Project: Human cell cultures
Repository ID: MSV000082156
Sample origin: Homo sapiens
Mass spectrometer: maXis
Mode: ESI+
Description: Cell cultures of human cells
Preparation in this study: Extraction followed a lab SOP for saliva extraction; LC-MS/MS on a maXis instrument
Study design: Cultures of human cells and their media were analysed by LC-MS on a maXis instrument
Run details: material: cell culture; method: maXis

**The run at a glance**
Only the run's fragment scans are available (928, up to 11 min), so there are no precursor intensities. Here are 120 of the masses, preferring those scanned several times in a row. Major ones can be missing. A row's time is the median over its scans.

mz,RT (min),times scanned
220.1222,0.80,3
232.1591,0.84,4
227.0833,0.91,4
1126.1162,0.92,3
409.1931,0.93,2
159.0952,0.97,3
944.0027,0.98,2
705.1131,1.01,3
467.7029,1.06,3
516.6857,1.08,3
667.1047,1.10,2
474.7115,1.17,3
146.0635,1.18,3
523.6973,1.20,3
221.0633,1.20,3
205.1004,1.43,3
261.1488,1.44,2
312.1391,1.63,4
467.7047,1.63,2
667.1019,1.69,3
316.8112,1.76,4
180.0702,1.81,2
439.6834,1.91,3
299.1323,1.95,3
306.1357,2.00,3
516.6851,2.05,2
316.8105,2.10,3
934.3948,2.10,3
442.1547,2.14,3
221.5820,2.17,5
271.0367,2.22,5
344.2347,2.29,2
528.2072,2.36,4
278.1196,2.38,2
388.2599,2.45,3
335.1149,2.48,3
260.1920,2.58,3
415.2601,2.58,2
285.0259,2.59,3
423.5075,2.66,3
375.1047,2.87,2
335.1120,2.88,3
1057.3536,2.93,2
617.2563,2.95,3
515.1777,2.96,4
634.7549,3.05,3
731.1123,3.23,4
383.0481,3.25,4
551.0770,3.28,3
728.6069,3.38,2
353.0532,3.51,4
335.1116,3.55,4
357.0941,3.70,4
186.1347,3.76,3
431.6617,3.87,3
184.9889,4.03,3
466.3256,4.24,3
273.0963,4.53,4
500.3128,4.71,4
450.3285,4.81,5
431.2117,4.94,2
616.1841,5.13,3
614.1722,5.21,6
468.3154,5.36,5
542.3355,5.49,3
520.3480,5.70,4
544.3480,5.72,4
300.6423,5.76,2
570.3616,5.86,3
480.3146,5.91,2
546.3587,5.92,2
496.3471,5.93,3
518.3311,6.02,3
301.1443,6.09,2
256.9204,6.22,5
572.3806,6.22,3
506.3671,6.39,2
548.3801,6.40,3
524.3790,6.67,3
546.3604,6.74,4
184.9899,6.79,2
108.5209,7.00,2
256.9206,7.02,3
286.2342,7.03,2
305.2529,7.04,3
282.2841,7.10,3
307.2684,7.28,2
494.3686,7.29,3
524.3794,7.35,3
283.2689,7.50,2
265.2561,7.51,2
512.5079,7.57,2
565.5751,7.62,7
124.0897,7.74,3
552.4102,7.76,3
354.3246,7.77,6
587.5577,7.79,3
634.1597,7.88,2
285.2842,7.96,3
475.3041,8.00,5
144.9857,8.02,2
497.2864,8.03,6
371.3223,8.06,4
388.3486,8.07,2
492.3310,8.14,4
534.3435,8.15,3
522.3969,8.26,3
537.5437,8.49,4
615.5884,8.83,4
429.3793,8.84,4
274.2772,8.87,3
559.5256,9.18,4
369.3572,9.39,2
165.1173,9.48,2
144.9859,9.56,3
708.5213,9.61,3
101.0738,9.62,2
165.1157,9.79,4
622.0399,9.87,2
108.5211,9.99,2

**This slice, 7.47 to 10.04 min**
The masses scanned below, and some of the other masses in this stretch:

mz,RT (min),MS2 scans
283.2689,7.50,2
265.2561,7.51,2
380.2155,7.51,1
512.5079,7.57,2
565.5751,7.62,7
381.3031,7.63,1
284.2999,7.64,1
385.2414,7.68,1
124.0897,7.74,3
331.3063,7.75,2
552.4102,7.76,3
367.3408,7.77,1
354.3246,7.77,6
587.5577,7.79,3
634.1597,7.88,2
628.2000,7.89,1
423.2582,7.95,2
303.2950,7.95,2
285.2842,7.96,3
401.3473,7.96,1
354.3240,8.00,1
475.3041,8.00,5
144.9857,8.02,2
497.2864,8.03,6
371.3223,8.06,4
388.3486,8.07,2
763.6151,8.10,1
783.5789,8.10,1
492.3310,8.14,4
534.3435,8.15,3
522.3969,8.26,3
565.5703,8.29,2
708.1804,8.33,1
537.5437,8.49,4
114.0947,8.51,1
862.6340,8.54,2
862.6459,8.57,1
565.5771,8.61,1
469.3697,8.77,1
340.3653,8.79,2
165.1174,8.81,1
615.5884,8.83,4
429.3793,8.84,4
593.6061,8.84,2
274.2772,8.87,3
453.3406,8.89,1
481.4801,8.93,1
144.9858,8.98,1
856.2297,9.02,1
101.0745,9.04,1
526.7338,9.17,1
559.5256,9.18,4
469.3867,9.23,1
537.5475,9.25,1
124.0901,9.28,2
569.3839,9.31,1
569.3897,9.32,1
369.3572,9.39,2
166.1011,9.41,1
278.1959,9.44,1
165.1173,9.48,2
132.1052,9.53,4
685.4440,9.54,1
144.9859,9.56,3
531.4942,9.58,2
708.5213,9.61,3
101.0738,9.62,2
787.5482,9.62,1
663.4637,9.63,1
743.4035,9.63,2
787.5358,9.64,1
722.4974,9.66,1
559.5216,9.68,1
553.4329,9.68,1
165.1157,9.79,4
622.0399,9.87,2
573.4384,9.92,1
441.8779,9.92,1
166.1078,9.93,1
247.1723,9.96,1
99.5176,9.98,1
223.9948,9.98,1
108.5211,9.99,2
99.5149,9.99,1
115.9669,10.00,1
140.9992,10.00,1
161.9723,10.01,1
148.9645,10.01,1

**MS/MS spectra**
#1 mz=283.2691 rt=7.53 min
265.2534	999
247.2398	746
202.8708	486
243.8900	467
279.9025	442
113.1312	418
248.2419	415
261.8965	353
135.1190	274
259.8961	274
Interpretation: No confident match or formula.

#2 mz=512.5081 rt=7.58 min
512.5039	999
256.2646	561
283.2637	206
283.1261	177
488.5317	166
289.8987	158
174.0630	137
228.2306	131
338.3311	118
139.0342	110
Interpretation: Peaks explained: 283.2637 C18H35O2+, 256.2646 C16H34NO+. Ion formula probably C32H66NO3+.

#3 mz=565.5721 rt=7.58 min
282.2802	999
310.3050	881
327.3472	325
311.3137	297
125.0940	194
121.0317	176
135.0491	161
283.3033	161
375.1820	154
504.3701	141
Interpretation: Ion formula C36H73N2O2+; adduct and structure open. This scan alone may not settle the call.

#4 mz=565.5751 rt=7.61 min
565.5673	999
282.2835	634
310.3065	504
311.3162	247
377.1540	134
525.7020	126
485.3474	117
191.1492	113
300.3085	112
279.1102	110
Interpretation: Ion formula C36H73N2O2+; adduct and structure open. This scan alone may not settle the call.

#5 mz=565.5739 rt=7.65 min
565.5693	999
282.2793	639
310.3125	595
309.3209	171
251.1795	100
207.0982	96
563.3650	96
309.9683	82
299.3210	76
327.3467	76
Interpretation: [M+H]+ of C36H72N2O2; a weak lead is N-[2-(hexadecanoylamino)ethyl]octadecanamide, CCCCCCCCCCCCCCCCCC(=O)NCCNC(=O)CCCCCCCCCCCCCCC or something close to it. This scan alone may not settle the call.

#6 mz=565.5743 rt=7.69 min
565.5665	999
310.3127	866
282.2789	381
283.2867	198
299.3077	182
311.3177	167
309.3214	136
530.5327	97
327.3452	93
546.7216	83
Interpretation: Mass differences fit H2O + NH3 to 530.5327. Assigned product ions: 530.5327 C36H68NO+, 310.3127 C20H40NO+, 299.3077 C18H39N2O+, 282.2789 C18H36NO+. [M+H]+ of C36H72N2O2; a weak lead is N-[2-(hexadecanoylamino)ethyl]octadecanamide, CCCCCCCCCCCCCCCCCC(=O)NCCNC(=O)CCCCCCCCCCCCCCC or something close to it.
Structure candidates for C36H72N2O2 [M+H]+, most likely first: N-[2-(hexadecanoylamino)ethyl]octadecanamide, CCCCCCCCCCCCCCCCCC(=O)NCCNC(=O)CCCCCCCCCCCCCCC (0.44) | something else (0.56)

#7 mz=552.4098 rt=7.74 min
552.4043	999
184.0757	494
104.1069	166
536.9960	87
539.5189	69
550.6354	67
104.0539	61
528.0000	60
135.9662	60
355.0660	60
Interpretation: A weak lead: LPC 20:0, C28H58NO7P, [M+H]+.

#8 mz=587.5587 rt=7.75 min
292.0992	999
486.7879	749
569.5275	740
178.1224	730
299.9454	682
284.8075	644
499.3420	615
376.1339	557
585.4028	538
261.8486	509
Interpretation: Ion formula C36H72N2NaO2+; adduct and structure open. This ion alone may not settle the call.

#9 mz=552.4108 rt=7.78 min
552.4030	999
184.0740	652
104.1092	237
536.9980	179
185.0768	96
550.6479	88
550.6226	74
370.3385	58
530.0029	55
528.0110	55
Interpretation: Assigned product ions: 184.0740 C5H15NO4P+, 104.1092 C5H14NO+. C28H59NO7P+; most likely C28H58NO7P as [M+H]+. No structure assigned. Class: Glycerophospholipids.

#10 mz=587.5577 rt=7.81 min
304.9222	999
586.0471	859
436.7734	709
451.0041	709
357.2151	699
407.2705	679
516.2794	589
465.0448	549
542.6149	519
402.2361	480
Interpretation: Ion formula C36H72N2NaO2+; adduct and structure open. This ion alone may not settle the call.

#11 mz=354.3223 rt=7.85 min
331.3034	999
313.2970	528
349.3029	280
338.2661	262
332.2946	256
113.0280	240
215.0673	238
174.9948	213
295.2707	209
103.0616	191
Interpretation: Unknown.

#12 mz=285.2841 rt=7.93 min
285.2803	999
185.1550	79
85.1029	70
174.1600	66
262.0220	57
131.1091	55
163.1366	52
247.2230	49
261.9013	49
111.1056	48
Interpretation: Fragments with one fitting formula: 85.1029 C6H13+.

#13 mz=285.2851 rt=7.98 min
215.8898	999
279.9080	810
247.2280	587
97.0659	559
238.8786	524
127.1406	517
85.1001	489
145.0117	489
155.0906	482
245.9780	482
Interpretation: Fragments with one fitting formula: 85.1001 C6H13+.

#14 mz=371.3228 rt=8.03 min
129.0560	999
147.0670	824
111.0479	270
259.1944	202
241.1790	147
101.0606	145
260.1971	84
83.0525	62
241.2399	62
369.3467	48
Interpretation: Peaks explained: 259.1944 C14H27O4+, 241.1790 C14H25O3+, 147.0670 C6H11O4+, 129.0560 C6H9O3+, 101.0606 C5H9O2+. Tentatively Di(2-ethylhexyl) adipate, CCCCC(CC)COC(=O)CCCCC(=O)OCC(CC)CCCC (C22H42O4, [M+H]+). Class: Fatty Acyls.
Structure candidates for C22H42O4 [M+H]+, most likely first: Di(2-ethylhexyl) adipate, CCCCC(CC)COC(=O)CCCCC(=O)OCC(CC)CCCC (0.70) | bis(2,2,4-trimethylpentyl) hexanedioate, CC(C)CC(C)(C)COC(=O)CCCCC(=O)OCC(C)(C)CC(C)C (0.05) | Dioctyl adipate, CCCCCCCCOC(=O)CCCCC(=O)OCCCCCCCC (0.04) | something else (0.21)

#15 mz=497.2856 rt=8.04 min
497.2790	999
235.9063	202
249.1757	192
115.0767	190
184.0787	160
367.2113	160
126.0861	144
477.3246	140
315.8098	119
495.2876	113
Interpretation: Ion formula probably C28H43NaO4P+. This ion alone may not settle the call.

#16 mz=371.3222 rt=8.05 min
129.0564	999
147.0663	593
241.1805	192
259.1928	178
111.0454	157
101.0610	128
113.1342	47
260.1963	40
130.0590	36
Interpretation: Fragment formulas: 259.1928 C14H27O4+, 241.1805 C14H25O3+, 147.0663 C6H11O4+, 129.0564 C6H9O3+, 111.0454 C6H7O2+, 101.0610 C5H9O2+. [M+H]+ of C22H42O4, probably Di(2-ethylhexyl) adipate, CCCCC(CC)COC(=O)CCCCC(=O)OCC(CC)CCCC. Class: Fatty Acyls.
Structure candidates for C22H42O4 [M+H]+, most likely first: Di(2-ethylhexyl) adipate, CCCCC(CC)COC(=O)CCCCC(=O)OCC(CC)CCCC (0.71) | bis(2,2,4-trimethylpentyl) hexanedioate, CC(C)CC(C)(C)COC(=O)CCCCC(=O)OCC(C)(C)CC(C)C (0.05) | Dioctyl adipate, CCCCCCCCOC(=O)CCCCC(=O)OCCCCCCCC (0.04) | something else (0.20)

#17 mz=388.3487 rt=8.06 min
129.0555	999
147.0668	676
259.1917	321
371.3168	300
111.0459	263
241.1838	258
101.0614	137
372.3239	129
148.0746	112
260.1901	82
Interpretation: Appears at about the same time as scan 16, and together they fit one molecule, C22H42O4, as [M+H]+ there and [M+NH4]+ here. Peaks explained: 371.3168 C22H43O4+, 259.1917 C14H27O4+, 147.0668 C6H11O4+, 129.0555 C6H9O3+, 111.0459 C6H7O2+, 101.0614 C5H9O2+. [M+NH4]+ of C22H42O4, probably Di(2-ethylhexyl) adipate, CCCCC(CC)COC(=O)CCCCC(=O)OCC(CC)CCCC. Class: Fatty Acyls.
Structure candidates for C22H42O4 [M+NH4]+, most likely first: Di(2-ethylhexyl) adipate, CCCCC(CC)COC(=O)CCCCC(=O)OCC(CC)CCCC (0.81) | Dioctyl adipate, CCCCCCCCOC(=O)CCCCC(=O)OCCCCCCCC (0.07) | something else (0.12)

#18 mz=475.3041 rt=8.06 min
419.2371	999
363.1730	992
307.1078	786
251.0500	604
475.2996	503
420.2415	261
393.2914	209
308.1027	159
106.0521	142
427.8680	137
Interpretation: Mass differences fit C4H8 to 419.2371. Assigned product ions: 419.2371 C24H36O4P+, 363.1730 C20H28O4P+. Ion formula probably C28H44O4P+.
Structure candidates for C28H43O4P [M+H]+, most likely first: bis(2,4-ditert-butylphenyl) hydrogen phosphate, CC(C)(C)c1ccc(OP(=O)(O)Oc2ccc(C(C)(C)C)cc2C(C)(C)C)c(C(C)(C)C)c1 (0.28) | something else (0.72)

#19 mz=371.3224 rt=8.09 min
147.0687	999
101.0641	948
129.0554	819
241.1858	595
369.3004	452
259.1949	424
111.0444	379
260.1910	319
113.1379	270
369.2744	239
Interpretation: Ion formula C22H43O4+; adduct and structure open. This scan alone may not settle the call. Some main peaks are unassigned, so the spectrum may be mixed.

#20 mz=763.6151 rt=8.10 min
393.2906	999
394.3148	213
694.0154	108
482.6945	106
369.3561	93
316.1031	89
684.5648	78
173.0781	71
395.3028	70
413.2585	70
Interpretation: Tentatively Di(2-ethylhexyl) adipate, CCCCC(CC)COC(=O)CCCCC(=O)OCC(CC)CCCC (C22H42O4, [2M+Na]+). Class: Fatty Acyls. This ion alone may not settle the call.

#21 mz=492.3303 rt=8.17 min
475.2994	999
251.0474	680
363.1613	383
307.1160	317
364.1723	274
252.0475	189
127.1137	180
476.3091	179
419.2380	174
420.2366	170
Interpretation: Mass differences fit NH3 to 475.2994. Fragments with one fitting formula: 127.1137 C8H15O+.

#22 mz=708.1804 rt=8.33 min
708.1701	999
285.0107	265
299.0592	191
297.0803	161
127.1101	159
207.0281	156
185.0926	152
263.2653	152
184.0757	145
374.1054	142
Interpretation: No confident match or formula.

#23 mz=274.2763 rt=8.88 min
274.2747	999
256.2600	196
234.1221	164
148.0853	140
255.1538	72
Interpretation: Ion formula probably C16H36NO2+. This scan alone may not settle the call.

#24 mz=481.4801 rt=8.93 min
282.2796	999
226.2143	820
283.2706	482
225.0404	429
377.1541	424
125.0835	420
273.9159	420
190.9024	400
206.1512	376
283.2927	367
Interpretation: Ion formula probably C30H61N2O2+. This scan alone may not settle the call.

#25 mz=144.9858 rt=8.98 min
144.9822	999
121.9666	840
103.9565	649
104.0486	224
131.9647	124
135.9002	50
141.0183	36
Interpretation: Ion formula probably C5H2N2NaS+. This scan alone may not settle the call. Some main peaks are unassigned, so the spectrum may be mixed.

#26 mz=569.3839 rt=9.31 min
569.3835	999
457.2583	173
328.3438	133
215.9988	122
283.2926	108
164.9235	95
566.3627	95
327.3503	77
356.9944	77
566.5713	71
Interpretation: Ion formula probably C33H54NaO6+. This ion alone may not settle the call.

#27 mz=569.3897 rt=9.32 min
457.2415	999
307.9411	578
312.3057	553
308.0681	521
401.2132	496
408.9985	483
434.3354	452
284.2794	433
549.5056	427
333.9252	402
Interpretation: Ion formula probably C33H54NaO6+. This ion alone may not settle the call.

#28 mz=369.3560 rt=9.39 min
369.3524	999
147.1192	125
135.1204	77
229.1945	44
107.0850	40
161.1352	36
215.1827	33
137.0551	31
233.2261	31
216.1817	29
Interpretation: Fragments: 229.1945 C17H25+, 215.1827 C16H23+, 147.1192 C11H15+, 107.0850 C8H11+. Ion formula probably C27H45+.

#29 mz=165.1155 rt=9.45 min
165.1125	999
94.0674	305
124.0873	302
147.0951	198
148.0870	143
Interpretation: Ion formula probably C8H13N4+. This scan alone may not settle the call.

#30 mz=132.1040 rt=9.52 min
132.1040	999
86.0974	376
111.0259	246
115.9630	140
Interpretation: Mass differences fit CH2O2 to 86.0974. C6H14NO2+; most likely C6H13NO2 as [M+H]+. No structure assigned.

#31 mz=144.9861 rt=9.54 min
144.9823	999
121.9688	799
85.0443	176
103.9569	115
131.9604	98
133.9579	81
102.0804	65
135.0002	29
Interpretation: Reads as inorganic or metal-containing ion. This scan alone may not settle the call.

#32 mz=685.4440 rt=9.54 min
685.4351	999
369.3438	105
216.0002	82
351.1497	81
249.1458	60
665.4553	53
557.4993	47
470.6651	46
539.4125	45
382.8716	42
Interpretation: Ion formula probably C42H63NaO4P+. This ion alone may not settle the call.

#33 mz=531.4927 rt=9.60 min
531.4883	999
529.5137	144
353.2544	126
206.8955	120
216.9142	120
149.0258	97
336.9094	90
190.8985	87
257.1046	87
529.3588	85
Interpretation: Ion formula probably C32H64N2NaO2+. This ion alone may not settle the call.

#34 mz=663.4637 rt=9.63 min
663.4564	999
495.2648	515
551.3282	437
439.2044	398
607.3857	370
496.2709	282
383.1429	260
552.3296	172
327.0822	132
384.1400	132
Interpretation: Peaks explained: 551.3282 C34H48O4P+, 495.2648 C30H40O4P+, 439.2044 C26H32O4P+, 383.1429 C22H24O4P+. [M+H]+ of C42H63O4P, probably Tris(2,4-di-tert-butylphenyl)phosphate, CC(C)(C)c1ccc(OP(=O)(Oc2ccc(C(C)(C)C)cc2C(C)(C)C)Oc2ccc(C(C)(C)C)cc2C(C)(C)C)c(C(C)(C)C)c1. Class: Organic phosphoric acids and derivatives.
Structure candidates for C42H63O4P [M+H]+, most likely first: Tris(2,4-di-tert-butylphenyl)phosphate, CC(C)(C)c1ccc(OP(=O)(Oc2ccc(C(C)(C)C)cc2C(C)(C)C)Oc2ccc(C(C)(C)C)cc2C(C)(C)C)c(C(C)(C)C)c1 (0.82) | something else (0.18)

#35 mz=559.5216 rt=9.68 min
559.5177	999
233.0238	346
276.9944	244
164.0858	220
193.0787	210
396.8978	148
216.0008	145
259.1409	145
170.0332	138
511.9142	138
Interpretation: Ion formula probably C34H68N2NaO2+. This ion alone may not settle the call.

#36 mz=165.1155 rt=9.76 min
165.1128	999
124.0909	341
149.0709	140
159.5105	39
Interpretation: Ion formula C8H13N4+; adduct and structure open. This scan alone may not settle the call.

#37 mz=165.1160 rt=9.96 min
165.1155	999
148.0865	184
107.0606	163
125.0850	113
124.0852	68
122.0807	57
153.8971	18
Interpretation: C8H13N4+; most likely C8H12N4 as [M+H]+. No structure assigned. This scan alone may not settle the call.
Structure candidates for C8H12N4 [M+H]+, most likely first: N'-(4,6-dimethylpyrimidin-2-yl)ethanimidamide, CC(N)=Nc1nc(C)cc(C)n1 (0.15) | something else (0.85)

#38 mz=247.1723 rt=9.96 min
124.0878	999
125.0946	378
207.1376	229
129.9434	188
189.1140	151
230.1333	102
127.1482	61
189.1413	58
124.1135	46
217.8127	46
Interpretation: Assigned product ions: 207.1376 C13H19O2+, 127.1482 C9H19+. Ion formula probably C16H23O2+.

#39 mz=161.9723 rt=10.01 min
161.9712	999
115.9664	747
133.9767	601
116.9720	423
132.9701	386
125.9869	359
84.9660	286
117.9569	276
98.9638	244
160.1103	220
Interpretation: Reads as inorganic or metal-containing ion. This scan alone may not settle the call.

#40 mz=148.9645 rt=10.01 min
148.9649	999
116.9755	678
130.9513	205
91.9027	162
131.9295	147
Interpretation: Reads as inorganic or metal-containing ion. This scan alone may not settle the call.

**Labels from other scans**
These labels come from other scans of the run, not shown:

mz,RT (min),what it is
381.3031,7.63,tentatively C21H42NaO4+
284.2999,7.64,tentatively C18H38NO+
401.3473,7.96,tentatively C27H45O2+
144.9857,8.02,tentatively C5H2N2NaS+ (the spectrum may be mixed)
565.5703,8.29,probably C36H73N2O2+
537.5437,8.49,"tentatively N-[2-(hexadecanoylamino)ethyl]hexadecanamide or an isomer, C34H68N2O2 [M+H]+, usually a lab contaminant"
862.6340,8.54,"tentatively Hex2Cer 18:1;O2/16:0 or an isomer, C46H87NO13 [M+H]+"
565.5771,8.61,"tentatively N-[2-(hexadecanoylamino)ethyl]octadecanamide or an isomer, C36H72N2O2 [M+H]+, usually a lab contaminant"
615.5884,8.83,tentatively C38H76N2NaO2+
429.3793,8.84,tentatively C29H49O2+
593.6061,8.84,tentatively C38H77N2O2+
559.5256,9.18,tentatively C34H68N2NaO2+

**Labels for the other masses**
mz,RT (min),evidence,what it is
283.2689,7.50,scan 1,no label
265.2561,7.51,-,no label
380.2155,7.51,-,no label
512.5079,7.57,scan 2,tentatively C32H66NO3+
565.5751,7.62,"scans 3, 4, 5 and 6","tentatively N-[2-(hexadecanoylamino)ethyl]octadecanamide or an isomer, C36H72N2O2 [M+H]+, usually a lab contaminant"
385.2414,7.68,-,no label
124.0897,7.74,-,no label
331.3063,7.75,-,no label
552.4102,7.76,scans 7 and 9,"tentatively LPC 20:0, C28H58NO7P [M+H]+"
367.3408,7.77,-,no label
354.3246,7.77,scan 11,no label
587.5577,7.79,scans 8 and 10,probably C36H72N2NaO2+
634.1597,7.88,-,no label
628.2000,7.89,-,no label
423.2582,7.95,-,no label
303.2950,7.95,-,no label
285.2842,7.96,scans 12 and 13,no label
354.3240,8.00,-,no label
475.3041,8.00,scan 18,tentatively C28H44O4P+
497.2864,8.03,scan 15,tentatively C28H43NaO4P+
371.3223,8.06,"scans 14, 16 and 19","likely Di(2-ethylhexyl) adipate, C22H42O4 [M+H]+, usually a lab contaminant"
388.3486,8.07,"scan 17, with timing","probably [M+NH4]+ of the molecule that gives 371.3223 (likely Di(2-ethylhexyl) adipate), usually a lab contaminant"
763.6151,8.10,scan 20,"tentatively Di(2-ethylhexyl) adipate, C22H42O4 [2M+Na]+, usually a lab contaminant"
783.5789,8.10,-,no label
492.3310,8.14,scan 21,no label
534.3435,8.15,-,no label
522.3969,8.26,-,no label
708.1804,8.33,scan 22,no label
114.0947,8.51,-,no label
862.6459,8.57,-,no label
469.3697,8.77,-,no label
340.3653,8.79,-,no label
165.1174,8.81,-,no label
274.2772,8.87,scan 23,tentatively C16H36NO2+
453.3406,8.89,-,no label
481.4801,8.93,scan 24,tentatively C30H61N2O2+
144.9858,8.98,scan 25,tentatively C5H2N2NaS+ (the spectrum may be mixed)
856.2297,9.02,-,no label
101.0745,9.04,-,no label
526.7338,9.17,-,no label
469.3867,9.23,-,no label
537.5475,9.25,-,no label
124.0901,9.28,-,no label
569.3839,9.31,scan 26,tentatively C33H54NaO6+
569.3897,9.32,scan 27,tentatively C33H54NaO6+
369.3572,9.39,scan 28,tentatively C27H45+
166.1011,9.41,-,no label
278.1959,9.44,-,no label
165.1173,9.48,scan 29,tentatively C8H13N4+
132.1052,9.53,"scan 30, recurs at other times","probably C6H13NO2 [M+H]+ (perhaps background, or a peak's tail)"
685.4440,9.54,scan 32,tentatively C42H63NaO4P+
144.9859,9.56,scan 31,probably an inorganic or metal-containing ion
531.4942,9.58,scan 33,tentatively C32H64N2NaO2+
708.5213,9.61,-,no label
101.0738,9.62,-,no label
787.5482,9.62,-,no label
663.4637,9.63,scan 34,"likely Tris(2,4-di-tert-butylphenyl)phosphate, C42H63O4P [M+H]+, usually a lab contaminant"
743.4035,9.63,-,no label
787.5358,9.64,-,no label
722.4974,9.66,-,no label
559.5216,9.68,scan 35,tentatively C34H68N2NaO2+
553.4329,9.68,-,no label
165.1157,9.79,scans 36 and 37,probably C8H12N4 [M+H]+
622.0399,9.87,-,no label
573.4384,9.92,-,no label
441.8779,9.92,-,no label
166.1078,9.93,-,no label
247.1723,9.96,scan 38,tentatively C16H23O2+
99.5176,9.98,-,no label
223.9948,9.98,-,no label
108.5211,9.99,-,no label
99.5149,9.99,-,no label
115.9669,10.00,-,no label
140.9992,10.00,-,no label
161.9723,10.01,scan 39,probably an inorganic or metal-containing ion
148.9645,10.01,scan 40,probably an inorganic or metal-containing ion

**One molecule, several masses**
- At 8.06 min, 2 masses probably come from one molecule, likely Di(2-ethylhexyl) adipate (C22H42O4), usually a lab contaminant: 371.3223 [M+H]+ and 388.3486 [M+NH4]+.